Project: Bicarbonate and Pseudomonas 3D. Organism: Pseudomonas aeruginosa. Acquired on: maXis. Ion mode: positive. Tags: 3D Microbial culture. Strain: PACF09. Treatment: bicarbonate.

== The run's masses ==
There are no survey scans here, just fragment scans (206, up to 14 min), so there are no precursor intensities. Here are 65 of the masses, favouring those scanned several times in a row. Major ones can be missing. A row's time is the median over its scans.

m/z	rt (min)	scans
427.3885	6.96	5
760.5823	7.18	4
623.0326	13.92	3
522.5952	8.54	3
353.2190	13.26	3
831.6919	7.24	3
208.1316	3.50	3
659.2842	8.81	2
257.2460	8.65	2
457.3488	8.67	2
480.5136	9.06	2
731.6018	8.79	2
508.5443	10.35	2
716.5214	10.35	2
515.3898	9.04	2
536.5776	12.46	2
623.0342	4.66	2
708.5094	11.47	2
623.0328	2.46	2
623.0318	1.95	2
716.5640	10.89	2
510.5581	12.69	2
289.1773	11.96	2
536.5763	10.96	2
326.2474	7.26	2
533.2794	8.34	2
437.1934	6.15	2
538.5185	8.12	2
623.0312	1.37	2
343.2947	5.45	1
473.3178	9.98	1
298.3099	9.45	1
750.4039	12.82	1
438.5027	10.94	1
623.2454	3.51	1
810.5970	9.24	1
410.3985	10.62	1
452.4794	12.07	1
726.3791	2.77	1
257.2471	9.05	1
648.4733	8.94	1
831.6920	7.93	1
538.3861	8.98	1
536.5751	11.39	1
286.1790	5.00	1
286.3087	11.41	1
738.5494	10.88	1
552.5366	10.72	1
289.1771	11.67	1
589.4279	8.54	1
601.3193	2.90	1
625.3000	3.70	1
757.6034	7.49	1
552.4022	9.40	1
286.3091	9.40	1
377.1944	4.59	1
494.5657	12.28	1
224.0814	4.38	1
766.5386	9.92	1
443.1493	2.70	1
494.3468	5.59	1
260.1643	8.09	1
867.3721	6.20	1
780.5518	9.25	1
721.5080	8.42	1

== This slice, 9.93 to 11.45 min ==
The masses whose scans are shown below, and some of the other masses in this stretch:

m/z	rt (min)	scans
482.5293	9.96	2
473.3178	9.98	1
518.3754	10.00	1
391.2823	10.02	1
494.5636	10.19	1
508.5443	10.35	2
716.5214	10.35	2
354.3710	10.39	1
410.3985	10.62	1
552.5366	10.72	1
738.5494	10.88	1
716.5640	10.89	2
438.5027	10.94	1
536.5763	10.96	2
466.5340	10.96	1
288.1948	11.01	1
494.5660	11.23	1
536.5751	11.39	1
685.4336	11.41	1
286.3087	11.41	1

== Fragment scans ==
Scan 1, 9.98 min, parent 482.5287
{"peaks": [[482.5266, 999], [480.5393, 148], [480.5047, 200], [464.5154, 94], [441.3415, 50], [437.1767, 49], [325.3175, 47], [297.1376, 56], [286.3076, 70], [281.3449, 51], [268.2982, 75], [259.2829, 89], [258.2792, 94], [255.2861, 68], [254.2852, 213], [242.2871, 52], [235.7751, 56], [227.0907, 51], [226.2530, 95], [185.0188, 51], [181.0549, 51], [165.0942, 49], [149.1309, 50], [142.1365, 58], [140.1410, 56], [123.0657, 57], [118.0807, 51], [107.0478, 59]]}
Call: Losses from the precursor: H2O to 464.5154. Formula: undetermined. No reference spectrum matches.

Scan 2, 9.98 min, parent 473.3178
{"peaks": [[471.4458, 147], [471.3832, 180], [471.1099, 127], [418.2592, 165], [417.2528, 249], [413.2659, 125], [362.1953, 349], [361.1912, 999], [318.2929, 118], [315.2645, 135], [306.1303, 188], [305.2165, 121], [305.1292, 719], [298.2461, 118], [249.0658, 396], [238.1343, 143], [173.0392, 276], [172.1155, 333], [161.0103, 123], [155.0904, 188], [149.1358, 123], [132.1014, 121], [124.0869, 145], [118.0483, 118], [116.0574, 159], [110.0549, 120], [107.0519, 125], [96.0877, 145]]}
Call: Composition C29H46O3P+; not identified further. This scan alone may not settle the call.

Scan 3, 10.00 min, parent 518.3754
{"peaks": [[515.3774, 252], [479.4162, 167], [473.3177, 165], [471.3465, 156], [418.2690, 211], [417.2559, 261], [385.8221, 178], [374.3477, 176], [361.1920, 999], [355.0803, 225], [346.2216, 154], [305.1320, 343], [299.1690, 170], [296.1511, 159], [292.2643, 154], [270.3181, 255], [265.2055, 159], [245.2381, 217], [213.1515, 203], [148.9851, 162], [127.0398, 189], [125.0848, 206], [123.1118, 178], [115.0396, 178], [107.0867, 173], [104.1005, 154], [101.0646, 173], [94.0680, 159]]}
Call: Losses from the precursor: C2H7N to 473.3177. Formula: undetermined. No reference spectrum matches.

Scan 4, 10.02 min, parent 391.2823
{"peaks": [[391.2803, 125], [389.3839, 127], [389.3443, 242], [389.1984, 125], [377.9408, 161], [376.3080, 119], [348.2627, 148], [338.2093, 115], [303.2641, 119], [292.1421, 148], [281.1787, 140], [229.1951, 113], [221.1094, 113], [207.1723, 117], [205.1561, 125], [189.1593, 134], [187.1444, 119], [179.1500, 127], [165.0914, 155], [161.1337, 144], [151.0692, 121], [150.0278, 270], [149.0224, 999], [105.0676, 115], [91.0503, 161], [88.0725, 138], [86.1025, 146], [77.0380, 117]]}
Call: Composition C24H39O4+; not identified further. This scan alone may not settle the call. Much of the strong signal is not assigned to this ion.

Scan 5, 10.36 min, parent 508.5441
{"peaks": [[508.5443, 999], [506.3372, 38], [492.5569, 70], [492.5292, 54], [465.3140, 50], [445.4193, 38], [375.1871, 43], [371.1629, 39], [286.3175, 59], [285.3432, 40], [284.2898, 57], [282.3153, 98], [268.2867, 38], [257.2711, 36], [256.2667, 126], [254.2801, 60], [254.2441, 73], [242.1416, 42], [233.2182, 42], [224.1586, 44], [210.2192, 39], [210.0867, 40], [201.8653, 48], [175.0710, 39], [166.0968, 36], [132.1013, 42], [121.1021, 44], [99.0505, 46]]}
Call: Ion formula probably C34H70NO+. This scan alone may not settle the call.

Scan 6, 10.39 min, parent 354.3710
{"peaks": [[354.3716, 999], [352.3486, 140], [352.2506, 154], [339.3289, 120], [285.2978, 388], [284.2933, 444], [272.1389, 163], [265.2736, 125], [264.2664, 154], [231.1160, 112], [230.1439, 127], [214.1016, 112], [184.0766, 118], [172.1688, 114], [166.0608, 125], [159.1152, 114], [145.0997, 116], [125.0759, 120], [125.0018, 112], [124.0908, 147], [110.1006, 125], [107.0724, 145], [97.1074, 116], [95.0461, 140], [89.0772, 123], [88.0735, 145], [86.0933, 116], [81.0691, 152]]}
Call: Ion formula probably C23H48NO+. This scan alone may not settle the call. Much of the strong signal is not assigned to this ion.

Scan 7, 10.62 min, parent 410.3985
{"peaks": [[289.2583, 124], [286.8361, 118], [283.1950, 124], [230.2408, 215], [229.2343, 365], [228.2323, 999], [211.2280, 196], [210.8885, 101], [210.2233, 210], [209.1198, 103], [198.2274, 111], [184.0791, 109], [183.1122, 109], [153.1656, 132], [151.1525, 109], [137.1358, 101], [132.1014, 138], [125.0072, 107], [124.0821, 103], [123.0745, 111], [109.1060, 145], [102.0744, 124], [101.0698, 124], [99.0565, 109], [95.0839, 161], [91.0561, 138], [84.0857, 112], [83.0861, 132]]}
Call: Ion formula probably C26H52NO2+. Much of the strong signal is not assigned to this ion.

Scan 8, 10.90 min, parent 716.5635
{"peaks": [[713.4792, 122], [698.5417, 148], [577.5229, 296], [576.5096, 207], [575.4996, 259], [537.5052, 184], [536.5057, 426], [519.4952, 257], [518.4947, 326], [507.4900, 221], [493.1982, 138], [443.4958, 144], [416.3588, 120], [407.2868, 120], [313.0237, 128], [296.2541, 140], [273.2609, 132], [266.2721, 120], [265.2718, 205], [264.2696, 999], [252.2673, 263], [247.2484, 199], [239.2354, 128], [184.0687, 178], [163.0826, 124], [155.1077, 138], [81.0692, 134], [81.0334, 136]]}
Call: A weak lead: HexCer 34:1;O3, C40H77NO9, [M+H]+. (p = 0.57).
Annotated peaks: 576.5096: C37H68O4+•; 575.4996: C37H67O4+; 537.5052: C38H65O+; 536.5057: C34H66NO3+; 519.4952: C38H63+; 518.4947: C34H64NO2+; 507.4900: C37H63+; 264.2696: C18H34N+; 252.2673: C17H34N+; 239.2354: C16H31O+; 81.0692: C6H9+; 81.0334: C5H5O+

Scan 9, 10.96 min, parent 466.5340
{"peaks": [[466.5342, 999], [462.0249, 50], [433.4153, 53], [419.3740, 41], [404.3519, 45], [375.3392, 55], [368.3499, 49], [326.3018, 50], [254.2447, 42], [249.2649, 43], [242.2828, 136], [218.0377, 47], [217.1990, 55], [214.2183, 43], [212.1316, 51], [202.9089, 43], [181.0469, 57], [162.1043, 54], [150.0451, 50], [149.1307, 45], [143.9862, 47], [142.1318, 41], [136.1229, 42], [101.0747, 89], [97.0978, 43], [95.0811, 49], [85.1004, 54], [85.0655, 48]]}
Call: Ion formula probably C32H68N+.

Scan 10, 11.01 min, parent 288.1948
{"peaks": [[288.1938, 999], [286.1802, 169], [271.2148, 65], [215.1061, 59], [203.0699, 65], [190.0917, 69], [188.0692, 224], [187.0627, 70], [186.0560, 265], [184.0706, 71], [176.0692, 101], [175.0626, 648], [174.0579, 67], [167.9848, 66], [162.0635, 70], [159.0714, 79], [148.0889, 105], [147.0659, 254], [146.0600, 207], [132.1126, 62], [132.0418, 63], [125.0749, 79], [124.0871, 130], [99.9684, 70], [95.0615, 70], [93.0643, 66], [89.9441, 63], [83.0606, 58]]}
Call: Composition C18H26NO2+; not identified further.

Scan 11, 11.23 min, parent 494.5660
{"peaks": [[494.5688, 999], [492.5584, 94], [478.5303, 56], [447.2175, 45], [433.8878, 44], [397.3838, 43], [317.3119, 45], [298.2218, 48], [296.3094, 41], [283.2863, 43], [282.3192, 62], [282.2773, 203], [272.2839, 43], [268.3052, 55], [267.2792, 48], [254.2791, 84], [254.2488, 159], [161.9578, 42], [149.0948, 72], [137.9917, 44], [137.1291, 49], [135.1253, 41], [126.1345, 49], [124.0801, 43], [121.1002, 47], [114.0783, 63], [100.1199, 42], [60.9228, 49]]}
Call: Ion formula probably C34H72N+.

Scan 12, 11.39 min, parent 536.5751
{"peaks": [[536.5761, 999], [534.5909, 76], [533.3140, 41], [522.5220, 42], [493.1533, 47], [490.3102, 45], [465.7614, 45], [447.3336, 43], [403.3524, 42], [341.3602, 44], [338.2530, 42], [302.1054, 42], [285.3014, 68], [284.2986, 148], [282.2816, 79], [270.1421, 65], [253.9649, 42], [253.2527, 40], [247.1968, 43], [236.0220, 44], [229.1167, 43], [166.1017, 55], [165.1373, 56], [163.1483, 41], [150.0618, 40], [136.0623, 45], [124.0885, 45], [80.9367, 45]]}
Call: Ion formula probably C36H74NO+. This scan alone may not settle the call.

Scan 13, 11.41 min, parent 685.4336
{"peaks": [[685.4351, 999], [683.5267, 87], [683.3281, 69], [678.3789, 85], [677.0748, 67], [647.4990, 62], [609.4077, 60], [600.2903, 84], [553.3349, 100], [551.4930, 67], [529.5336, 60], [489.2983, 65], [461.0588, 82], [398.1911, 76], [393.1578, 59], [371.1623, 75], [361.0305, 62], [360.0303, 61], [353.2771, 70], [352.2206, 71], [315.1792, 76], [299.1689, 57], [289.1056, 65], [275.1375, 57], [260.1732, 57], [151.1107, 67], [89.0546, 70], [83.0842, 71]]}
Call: Ion formula probably C42H63NaO4P+. This ion alone may not settle the call.

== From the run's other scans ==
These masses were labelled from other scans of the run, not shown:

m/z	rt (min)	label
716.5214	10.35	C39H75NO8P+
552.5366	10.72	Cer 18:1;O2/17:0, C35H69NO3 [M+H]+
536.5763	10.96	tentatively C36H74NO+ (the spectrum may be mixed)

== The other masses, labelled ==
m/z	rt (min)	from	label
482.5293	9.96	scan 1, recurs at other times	unknown (perhaps background, or a peak's tail)
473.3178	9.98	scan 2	probably C29H46O3P+
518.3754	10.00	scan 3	unknown
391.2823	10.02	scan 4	probably C24H39O4+ (the spectrum may be mixed)
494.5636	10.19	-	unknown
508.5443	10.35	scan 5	tentatively C34H70NO+
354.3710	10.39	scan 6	tentatively C23H48NO+ (the spectrum may be mixed)
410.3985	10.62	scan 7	tentatively C26H52NO2+ (the spectrum may be mixed)
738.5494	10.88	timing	probably [M+Na]+ of the molecule that gives 716.5640 (tentatively HexCer 34:1;O3)
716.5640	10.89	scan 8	tentatively HexCer 34:1;O3, C40H77NO9 [M+H]+
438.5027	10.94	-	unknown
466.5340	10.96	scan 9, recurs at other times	tentatively C32H68N+ (perhaps background, or a peak's tail)
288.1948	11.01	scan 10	probably C18H26NO2+
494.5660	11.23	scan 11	tentatively C34H72N+
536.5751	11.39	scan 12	tentatively C36H74NO+
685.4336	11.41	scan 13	tentatively C42H63NaO4P+
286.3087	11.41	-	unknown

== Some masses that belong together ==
- At 10.89 min, 2 masses probably come from one molecule, tentatively HexCer 34:1;O3 (C40H77NO9): 716.5640 [M+H]+ and 738.5494 [M+Na]+.